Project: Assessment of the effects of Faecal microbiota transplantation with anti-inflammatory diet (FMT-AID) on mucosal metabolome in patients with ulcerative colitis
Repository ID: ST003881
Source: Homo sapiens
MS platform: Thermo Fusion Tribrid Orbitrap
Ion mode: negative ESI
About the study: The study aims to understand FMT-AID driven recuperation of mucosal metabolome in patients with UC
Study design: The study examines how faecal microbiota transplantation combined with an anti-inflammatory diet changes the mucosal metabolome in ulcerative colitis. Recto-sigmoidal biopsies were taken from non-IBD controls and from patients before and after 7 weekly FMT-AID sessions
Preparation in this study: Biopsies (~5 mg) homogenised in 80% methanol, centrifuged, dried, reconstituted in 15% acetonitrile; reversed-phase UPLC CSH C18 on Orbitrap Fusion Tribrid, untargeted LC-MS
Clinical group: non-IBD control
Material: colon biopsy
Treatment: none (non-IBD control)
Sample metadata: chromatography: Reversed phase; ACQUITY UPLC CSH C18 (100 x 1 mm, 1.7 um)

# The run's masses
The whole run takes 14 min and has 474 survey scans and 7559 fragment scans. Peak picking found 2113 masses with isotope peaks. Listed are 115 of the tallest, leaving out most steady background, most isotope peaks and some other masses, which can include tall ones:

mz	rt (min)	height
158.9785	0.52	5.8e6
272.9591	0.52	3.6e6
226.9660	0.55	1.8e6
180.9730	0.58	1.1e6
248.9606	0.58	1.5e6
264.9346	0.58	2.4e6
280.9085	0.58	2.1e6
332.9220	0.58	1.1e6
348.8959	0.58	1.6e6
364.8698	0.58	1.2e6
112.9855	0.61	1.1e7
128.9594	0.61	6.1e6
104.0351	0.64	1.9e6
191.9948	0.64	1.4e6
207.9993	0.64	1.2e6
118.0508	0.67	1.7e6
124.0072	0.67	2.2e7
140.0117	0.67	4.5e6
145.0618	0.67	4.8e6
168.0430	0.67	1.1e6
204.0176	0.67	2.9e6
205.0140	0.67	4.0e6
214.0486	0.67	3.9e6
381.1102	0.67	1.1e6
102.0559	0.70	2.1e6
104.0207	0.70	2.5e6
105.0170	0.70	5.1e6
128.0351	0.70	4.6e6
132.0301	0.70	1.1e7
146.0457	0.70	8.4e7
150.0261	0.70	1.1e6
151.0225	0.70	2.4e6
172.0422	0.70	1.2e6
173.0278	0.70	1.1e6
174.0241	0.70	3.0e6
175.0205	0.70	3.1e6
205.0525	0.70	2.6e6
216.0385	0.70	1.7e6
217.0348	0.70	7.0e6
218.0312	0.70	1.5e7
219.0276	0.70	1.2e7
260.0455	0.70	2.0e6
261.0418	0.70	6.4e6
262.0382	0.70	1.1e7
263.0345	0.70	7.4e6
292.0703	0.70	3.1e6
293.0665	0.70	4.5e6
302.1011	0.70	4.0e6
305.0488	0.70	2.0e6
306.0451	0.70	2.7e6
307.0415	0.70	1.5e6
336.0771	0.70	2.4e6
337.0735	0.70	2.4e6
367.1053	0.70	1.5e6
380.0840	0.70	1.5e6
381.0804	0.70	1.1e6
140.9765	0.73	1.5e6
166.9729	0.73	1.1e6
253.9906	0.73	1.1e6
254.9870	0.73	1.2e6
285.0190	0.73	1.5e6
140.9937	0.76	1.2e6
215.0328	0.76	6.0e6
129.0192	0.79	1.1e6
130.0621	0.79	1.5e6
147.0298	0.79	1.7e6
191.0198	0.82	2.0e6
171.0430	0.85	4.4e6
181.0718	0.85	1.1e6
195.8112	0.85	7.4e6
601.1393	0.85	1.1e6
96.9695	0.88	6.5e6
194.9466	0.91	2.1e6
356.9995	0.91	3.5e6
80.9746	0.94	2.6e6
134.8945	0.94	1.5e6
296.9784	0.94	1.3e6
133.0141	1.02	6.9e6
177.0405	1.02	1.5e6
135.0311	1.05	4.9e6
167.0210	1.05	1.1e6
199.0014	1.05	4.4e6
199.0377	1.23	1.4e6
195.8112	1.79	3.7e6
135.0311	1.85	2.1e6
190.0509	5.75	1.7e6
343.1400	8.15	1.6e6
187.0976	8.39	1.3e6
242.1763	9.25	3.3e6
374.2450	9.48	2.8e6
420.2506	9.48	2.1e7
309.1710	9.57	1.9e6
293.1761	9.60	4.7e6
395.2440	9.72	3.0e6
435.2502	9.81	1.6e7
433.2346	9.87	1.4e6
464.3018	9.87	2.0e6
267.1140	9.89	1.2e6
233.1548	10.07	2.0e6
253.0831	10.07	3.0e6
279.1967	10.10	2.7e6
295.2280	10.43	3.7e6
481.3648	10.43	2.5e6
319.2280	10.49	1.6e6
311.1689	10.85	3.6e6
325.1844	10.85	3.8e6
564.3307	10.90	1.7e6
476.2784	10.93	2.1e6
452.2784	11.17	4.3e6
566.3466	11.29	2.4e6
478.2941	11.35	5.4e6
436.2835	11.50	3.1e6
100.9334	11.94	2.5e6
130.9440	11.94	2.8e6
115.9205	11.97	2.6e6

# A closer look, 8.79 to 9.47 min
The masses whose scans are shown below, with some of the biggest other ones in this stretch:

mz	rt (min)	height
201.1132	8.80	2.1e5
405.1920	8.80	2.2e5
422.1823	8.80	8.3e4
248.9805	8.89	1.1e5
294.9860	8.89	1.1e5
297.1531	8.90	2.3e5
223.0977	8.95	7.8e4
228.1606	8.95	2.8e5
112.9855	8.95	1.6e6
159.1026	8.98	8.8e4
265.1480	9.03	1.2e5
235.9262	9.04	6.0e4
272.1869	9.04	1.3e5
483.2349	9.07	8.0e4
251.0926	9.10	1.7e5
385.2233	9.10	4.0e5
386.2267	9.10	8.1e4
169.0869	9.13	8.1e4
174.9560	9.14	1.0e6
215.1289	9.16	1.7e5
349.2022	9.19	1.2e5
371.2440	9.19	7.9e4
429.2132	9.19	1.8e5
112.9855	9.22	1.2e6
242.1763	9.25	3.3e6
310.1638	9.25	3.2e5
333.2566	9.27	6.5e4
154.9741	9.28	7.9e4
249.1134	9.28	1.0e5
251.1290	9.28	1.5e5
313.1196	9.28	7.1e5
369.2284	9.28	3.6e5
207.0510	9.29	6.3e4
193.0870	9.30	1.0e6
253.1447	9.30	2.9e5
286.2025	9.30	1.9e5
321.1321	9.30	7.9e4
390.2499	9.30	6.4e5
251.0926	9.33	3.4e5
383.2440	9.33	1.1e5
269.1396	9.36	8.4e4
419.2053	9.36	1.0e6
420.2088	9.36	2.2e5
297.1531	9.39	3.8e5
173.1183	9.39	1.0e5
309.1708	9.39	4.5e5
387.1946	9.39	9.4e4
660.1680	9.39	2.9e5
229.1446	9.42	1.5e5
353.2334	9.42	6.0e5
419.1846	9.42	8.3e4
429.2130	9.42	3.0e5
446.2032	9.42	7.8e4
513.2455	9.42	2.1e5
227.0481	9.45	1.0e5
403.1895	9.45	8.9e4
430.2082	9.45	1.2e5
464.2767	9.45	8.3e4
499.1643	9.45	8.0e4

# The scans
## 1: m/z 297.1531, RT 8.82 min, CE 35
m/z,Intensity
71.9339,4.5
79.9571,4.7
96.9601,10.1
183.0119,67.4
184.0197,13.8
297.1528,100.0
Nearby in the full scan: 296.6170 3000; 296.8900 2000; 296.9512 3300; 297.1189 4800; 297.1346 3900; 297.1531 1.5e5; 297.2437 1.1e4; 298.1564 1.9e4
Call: Ion C16H25O3S-, likely [M-H]- of C16H26O3S; structure open.
Assigned peaks: 183.0119 = C8H7O3S-; 184.0197 = C8H8O3S-•; 297.1528 = C16H25O3S- precursor
Ranked candidates for C16H26O3S [M-H]-: 4-decan-3-ylbenzenesulfonic acid, CCCCCCCC(CC)c1ccc(S(=O)(=O)O)cc1 (0.18); 4-decan-2-ylbenzenesulfonic acid, CCCCCCCCC(C)c1ccc(S(=O)(=O)O)cc1 (0.07); 4-decylbenzenesulfonic acid, CCCCCCCCCCc1ccc(S(=O)(=O)O)cc1 (0.05); 4-decan-5-ylbenzenesulfonic acid, CCCCCC(CCCC)c1ccc(S(=O)(=O)O)cc1 (0.04); C10-LAS, CCCCCCC(CCC)c1ccc(S(=O)(=O)O)cc1 (0.04); not listed (0.62)

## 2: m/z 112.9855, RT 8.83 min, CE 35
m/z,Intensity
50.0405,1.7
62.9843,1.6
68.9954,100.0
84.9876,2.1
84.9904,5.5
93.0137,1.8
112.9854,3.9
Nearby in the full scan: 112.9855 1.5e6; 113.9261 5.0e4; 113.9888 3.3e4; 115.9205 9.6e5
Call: The ion is C2F3O2-.
Assigned peaks: 68.9954 = CF3-; 84.9904 = CF3O-; 112.9854 = C2F3O2- precursor

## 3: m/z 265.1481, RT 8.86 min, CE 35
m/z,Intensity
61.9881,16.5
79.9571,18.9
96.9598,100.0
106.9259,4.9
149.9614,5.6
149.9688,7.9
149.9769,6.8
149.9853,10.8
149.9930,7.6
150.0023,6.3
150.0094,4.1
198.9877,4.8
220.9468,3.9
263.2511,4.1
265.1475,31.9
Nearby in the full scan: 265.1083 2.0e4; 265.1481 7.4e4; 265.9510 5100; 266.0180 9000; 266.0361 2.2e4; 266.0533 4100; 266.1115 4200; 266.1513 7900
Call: The ion is C12H25O4S-.
Assigned peaks: 96.9598 = HO4S-; 265.1475 = C12H25O4S- precursor

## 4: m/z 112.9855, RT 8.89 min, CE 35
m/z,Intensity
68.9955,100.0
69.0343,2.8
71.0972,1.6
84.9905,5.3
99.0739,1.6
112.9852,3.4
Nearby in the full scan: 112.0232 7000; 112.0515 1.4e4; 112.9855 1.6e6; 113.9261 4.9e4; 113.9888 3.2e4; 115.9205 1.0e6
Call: The ion is C2F3O2-. Class: Carboxylic acids and derivatives.
Assigned peaks: 68.9955 = CF3-; 84.9905 = CF3O-; 112.9852 = C2F3O2- precursor

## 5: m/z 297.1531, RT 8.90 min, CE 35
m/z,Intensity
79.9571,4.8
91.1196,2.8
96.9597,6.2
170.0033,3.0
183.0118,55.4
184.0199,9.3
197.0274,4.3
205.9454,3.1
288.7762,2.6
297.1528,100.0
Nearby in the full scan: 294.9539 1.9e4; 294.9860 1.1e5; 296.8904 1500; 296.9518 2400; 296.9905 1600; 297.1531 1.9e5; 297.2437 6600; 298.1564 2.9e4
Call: Ion C16H25O3S-, likely [M-H]- of C16H26O3S; structure open. Class: Benzene and substituted derivatives.
Assigned peaks: 183.0118 = C8H7O3S-; 184.0199 = C8H8O3S-•; 197.0274 = C9H9O3S-; 297.1528 = C16H25O3S- precursor
Ranked candidates for C16H26O3S [M-H]-: 4-decan-3-ylbenzenesulfonic acid, CCCCCCCC(CC)c1ccc(S(=O)(=O)O)cc1 (0.18); 4-decan-2-ylbenzenesulfonic acid, CCCCCCCCC(C)c1ccc(S(=O)(=O)O)cc1 (0.07); 4-decylbenzenesulfonic acid, CCCCCCCCCCc1ccc(S(=O)(=O)O)cc1 (0.05); 4-decan-5-ylbenzenesulfonic acid, CCCCCC(CCCC)c1ccc(S(=O)(=O)O)cc1 (0.04); C10-LAS, CCCCCCC(CCC)c1ccc(S(=O)(=O)O)cc1 (0.04); not listed (0.62)

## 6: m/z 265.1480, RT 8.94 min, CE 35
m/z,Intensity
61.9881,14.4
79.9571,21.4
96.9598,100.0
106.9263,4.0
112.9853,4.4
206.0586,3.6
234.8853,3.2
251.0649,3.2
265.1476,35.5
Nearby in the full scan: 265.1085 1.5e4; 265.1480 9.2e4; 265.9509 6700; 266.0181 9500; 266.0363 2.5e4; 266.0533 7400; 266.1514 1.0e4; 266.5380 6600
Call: The ion is C12H25O4S-. Class: Organic sulfuric acids and derivatives.
Assigned peaks: 96.9598 = HO4S-; 265.1476 = C12H25O4S- precursor

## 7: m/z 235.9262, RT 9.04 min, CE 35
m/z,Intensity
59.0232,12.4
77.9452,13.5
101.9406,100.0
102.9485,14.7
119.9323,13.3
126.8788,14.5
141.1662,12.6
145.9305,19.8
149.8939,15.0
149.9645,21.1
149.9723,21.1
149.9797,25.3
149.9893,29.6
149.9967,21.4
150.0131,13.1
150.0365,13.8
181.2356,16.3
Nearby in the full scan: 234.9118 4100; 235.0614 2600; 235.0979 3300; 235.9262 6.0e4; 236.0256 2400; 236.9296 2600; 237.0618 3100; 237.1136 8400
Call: Likely inorganic or metal-containing ion.

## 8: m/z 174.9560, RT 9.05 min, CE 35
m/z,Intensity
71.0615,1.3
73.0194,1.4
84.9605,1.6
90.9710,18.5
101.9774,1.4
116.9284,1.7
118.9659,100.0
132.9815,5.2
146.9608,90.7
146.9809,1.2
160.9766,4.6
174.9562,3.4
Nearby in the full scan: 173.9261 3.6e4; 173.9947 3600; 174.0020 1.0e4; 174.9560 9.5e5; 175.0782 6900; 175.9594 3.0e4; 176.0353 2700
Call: Probably not a sample metabolite as such: calcium adduct ion, CaC3H3O6-.

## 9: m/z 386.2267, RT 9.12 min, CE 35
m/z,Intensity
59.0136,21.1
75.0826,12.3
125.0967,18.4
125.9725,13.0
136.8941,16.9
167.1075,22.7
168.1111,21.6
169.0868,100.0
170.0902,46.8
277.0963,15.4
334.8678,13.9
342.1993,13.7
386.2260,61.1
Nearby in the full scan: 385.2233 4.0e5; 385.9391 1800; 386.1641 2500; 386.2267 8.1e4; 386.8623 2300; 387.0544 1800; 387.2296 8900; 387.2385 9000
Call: Ion C20H33O7-, likely [M-H]- of C20H34O7; structure open. The selected precursor is its M+1 isotope peak.

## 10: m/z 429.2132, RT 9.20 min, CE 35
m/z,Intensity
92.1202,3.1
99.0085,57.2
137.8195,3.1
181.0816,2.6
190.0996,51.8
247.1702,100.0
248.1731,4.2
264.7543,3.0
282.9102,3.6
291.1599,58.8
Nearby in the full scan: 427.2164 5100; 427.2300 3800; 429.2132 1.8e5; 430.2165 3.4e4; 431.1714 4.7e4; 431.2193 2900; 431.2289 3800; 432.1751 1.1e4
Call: Ion formula probably C21H33O9-.
Assigned peaks: 99.0085 = C4H3O3-; 190.0996 = C12H14O2-•; 247.1702 = C16H23O2-; 291.1599 = C17H23O4-

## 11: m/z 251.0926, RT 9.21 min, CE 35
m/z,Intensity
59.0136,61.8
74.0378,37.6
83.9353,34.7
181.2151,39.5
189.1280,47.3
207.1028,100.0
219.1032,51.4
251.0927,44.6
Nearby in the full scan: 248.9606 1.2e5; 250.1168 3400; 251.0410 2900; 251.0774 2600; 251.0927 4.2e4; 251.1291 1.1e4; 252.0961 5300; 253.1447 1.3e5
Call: The ion is C13H15O5-.
Assigned peaks: 59.0136 = C2H3O2-; 207.1028 = C12H15O3-; 251.0927 = C13H15O5- precursor

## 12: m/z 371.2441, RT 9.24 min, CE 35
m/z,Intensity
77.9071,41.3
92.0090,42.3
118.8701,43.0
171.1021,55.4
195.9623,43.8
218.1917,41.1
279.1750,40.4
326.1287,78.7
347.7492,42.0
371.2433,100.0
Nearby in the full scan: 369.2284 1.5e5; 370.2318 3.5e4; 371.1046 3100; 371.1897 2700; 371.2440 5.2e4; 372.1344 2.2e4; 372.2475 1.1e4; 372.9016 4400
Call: The ion is C20H35O6-. A better scan would help confirm this. Some main peaks are unassigned, so the spectrum may be mixed.

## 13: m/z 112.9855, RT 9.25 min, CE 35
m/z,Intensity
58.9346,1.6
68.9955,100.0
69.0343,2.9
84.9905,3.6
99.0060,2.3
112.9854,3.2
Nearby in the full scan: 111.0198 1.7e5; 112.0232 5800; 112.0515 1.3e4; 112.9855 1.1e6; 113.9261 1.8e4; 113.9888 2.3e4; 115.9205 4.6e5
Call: The ion is C2F3O2-. Class: Carboxylic acids and derivatives.
Assigned peaks: 68.9955 = CF3-; 112.9854 = C2F3O2- precursor

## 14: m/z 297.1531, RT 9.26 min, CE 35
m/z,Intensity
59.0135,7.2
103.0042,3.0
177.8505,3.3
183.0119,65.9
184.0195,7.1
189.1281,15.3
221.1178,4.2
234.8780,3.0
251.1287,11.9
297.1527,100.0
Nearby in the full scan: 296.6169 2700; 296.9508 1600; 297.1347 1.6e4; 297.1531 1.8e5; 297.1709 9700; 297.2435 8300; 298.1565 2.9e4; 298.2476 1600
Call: Ion C16H25O3S-, likely [M-H]- of C16H26O3S; structure open. Class: Benzene and substituted derivatives.
Assigned peaks: 59.0135 = C2H3O2-; 183.0119 = C8H7O3S-; 184.0195 = C8H8O3S-•; 189.1281 = C13H17O-; 221.1178 = C13H17O3-; 297.1527 = C16H25O3S- precursor
Ranked candidates for C16H26O3S [M-H]-: 4-decan-3-ylbenzenesulfonic acid, CCCCCCCC(CC)c1ccc(S(=O)(=O)O)cc1 (0.04); C10-LAS, CCCCCCC(CCC)c1ccc(S(=O)(=O)O)cc1 (0.04); 4-decan-2-ylbenzenesulfonic acid, CCCCCCCCC(C)c1ccc(S(=O)(=O)O)cc1 (0.03); not listed (0.89)

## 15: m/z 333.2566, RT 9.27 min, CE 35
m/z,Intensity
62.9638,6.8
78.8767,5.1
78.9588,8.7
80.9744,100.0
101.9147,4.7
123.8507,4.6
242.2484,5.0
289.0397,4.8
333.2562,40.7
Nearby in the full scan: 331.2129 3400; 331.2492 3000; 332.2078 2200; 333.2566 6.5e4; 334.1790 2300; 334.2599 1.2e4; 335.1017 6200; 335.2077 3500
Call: Ion C18H38O3P-, likely [M-H]- of C18H39O3P; structure open.
Assigned peaks: 78.9588 = O3P-; 80.9744 = H2O3P-; 333.2562 = C18H38O3P- precursor
Ranked candidates for C18H39O3P [M-H]-: CCCCCCCCCCCCCCCCCCO[PH](=O)O (0.29); octadecan-3-yl dihydrogen phosphite, CCCCCCCCCCCCCCCC(CC)OP(O)O (0.03); CC(C)CCCCCCCCCCCCCCCOP(O)O (in silico) (0.03); not listed (0.65)

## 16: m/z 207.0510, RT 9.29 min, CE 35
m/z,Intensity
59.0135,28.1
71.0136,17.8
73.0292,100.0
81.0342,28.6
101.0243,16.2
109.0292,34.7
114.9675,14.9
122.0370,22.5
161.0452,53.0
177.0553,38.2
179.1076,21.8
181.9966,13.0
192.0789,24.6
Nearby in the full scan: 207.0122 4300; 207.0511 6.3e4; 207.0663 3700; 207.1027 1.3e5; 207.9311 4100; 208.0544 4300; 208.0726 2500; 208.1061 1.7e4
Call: The ion is C7H11O7-.
Assigned peaks: 59.0135 = C2H3O2-; 71.0136 = C3H3O2-; 73.0292 = C3H5O2-; 81.0342 = C5H5O-; 101.0243 = C4H5O3-; 109.0292 = C6H5O2-; 161.0452 = C6H9O5-

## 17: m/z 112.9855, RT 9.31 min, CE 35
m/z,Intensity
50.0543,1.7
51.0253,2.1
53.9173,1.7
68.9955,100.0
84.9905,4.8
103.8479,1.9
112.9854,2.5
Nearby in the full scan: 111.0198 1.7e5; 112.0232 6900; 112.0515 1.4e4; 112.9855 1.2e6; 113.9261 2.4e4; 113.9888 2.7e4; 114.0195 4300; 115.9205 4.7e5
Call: The ion is C2F3O2-. Class: Carboxylic acids and derivatives.
Assigned peaks: 68.9955 = CF3-; 84.9905 = CF3O-; 112.9854 = C2F3O2- precursor

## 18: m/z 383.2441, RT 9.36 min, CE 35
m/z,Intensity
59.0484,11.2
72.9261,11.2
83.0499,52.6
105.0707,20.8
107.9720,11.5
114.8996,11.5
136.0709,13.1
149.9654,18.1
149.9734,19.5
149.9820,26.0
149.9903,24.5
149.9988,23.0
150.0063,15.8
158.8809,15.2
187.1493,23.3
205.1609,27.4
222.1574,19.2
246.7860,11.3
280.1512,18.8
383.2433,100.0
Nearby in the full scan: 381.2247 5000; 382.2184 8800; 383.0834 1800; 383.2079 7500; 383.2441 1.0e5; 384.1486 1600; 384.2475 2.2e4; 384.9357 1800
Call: Ion formula probably C21H35O6-. Some main peaks are unassigned, so the spectrum may be mixed.

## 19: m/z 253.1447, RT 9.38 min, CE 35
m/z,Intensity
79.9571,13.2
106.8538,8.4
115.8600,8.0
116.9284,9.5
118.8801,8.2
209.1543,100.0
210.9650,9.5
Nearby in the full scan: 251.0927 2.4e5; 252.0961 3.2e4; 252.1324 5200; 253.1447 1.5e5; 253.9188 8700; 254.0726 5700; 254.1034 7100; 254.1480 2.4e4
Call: The ion is C14H21O4-.
Assigned peaks: 209.1543 = C13H21O2-

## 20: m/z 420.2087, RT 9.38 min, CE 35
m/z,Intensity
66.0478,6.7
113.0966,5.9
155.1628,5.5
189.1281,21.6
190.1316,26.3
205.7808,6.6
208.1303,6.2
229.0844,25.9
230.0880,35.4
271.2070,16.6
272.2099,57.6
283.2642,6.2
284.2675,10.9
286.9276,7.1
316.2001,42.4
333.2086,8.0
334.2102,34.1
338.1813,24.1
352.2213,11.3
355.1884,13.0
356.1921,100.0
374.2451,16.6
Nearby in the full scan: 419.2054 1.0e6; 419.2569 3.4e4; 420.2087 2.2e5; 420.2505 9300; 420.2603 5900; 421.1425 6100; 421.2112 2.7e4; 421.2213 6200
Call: Precursor loses CH2O2 + H2O to 356.1921.

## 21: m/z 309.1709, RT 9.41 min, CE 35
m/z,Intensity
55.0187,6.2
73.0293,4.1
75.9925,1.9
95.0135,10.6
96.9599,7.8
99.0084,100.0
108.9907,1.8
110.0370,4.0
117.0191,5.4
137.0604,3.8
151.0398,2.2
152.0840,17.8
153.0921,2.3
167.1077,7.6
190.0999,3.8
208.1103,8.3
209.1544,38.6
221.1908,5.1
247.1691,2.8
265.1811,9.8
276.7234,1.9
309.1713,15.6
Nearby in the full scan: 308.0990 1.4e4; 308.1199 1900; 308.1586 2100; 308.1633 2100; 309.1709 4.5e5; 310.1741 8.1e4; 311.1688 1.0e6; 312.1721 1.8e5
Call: The ion is C17H25O5-.
Assigned peaks: 55.0187 = C3H3O-; 73.0293 = C3H5O2-; 95.0135 = C5H3O2-; 99.0084 = C4H3O3-; 117.0191 = C4H5O4-; 152.0840 = C9H12O2-•; 167.1077 = C10H15O2-; 209.1544 = C13H21O2-; 221.1908 = C15H25O-; 265.1811 = C16H25O3-; 309.1713 = C17H25O5- precursor

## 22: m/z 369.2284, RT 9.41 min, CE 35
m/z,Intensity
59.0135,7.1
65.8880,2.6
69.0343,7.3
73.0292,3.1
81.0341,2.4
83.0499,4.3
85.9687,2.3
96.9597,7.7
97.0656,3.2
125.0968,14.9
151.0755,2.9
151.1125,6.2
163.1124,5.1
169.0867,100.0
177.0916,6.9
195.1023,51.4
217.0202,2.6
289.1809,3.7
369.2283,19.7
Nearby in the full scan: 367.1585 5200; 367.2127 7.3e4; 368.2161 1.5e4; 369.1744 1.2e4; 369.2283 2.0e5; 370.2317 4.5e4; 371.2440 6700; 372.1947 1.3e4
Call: [M-H]-, C20H34O6, CCCCCC(O)C=CC1OC(O)CC(O)C1CC=CCCCC(=O)O, TXB2 [level 2].
Assigned peaks: 59.0135 = C2H3O2- acetate or sugar cross-ring ion; 69.0343 = C4H5O-; 125.0968 = C8H13O- (*C=CC(O)CCCCC); 151.0755 = C9H11O2-; 151.1125 = C10H15O-; 169.0867 = C9H13O3-; 177.0916 = C11H13O2-; 195.1023 = C11H15O3-; 289.1809 = C18H25O3-; 369.2283 = C20H33O6- precursor

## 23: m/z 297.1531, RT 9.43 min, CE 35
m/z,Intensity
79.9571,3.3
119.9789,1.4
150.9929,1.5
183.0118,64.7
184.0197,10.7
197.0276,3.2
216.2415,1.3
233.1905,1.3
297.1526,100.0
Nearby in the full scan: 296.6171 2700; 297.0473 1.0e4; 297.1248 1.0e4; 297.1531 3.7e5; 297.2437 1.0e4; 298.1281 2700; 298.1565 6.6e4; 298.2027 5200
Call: Ion C16H25O3S-, likely [M-H]- of C16H26O3S; structure open. Class: Benzene and substituted derivatives.
Assigned peaks: 183.0118 = C8H7O3S-; 184.0197 = C8H8O3S-•; 197.0276 = C9H9O3S-; 297.1526 = C16H25O3S- precursor
Ranked candidates for C16H26O3S [M-H]-: 4-decan-3-ylbenzenesulfonic acid, CCCCCCCC(CC)c1ccc(S(=O)(=O)O)cc1 (0.19); 4-decan-2-ylbenzenesulfonic acid, CCCCCCCCC(C)c1ccc(S(=O)(=O)O)cc1 (0.07); 4-decylbenzenesulfonic acid, CCCCCCCCCCc1ccc(S(=O)(=O)O)cc1 (0.05); 4-decan-5-ylbenzenesulfonic acid, CCCCCC(CCCC)c1ccc(S(=O)(=O)O)cc1 (0.04); C10-LAS, CCCCCCC(CCC)c1ccc(S(=O)(=O)O)cc1 (0.04); not listed (0.61)

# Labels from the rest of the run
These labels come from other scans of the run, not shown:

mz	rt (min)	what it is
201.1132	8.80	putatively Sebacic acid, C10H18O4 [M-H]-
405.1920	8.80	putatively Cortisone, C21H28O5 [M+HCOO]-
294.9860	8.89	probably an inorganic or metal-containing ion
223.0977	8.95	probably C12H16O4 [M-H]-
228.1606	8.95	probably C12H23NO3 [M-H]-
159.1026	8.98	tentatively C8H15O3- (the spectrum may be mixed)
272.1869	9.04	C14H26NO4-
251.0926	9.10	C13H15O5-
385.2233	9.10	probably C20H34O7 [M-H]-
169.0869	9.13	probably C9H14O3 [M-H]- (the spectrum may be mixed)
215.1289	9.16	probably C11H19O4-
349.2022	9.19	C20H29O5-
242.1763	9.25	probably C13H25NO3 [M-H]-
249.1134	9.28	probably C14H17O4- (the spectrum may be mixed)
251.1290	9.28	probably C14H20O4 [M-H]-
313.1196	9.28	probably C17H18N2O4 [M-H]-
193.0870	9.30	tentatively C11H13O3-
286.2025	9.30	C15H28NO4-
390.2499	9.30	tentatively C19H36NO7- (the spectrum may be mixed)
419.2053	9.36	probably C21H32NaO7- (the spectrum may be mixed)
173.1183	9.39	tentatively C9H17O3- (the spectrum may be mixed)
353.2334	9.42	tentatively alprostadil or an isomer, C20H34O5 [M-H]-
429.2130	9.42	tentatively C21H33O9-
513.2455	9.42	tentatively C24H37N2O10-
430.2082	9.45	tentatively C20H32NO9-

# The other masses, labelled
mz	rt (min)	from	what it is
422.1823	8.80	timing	probably [M+NO3]- of the molecule that gives 405.1920 (putatively Cortisone)
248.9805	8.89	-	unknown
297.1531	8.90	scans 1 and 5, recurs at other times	probably C16H26O3S [M-H]- (perhaps background, or a peak's tail)
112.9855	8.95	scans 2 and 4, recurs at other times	C2F3O2- (perhaps background, or a peak's tail)
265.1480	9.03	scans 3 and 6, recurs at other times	C12H25O4S- (perhaps background, or a peak's tail)
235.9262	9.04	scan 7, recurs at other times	probably an inorganic or metal-containing ion (perhaps background, or a peak's tail)
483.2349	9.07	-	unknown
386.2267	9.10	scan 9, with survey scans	probably an isotope peak of 385.2233
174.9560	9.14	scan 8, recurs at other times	probably a calcium adduct ion (perhaps background, or a peak's tail)
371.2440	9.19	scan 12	probably C20H35O6- (the spectrum may be mixed)
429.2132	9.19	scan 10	tentatively C21H33O9-
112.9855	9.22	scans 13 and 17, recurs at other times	C2F3O2- (perhaps background, or a peak's tail)
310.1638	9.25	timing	probably [M-H+HCOONa]- of the molecule that gives 242.1763 (C13H25NO3)
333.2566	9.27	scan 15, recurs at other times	probably C18H39O3P [M-H]- (perhaps background, or a peak's tail)
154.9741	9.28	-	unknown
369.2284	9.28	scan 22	putatively TXB2, C20H34O6 [M-H]-
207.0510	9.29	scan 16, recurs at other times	C7H11O7- (perhaps background, or a peak's tail)
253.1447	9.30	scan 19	C14H21O4-
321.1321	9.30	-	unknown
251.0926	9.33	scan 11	C13H15O5-
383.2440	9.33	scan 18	tentatively C21H35O6- (the spectrum may be mixed)
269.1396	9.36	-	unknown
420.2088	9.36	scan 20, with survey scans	probably an isotope peak of 419.2053
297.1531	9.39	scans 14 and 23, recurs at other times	probably C16H26O3S [M-H]- (perhaps background, or a peak's tail)
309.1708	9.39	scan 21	C17H25O5-
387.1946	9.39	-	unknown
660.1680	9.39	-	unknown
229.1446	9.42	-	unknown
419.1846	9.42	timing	probably [M+Cl]- of the molecule that gives 429.2130 (tentatively C20H32O7)
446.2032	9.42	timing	probably [M+NO3]- of the molecule that gives 429.2130 (tentatively C20H32O7)
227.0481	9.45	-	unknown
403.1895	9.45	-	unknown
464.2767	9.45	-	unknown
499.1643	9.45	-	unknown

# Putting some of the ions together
- At 8.80 min, 2 masses probably come from one molecule, putatively Cortisone (C21H28O5): 405.1920 [M+HCOO]- and 422.1823 [M+NO3]-.
- At 9.25 min, 2 masses probably come from one molecule, C13H25NO3: 242.1763 [M-H]- and 310.1638 [M-H+HCOONa]-.
- At 9.42 min, 3 masses probably come from one molecule, C20H32O7: 429.2130 [M+HCOO]-, 419.1846 [M+Cl]- and 446.2032 [M+NO3]-.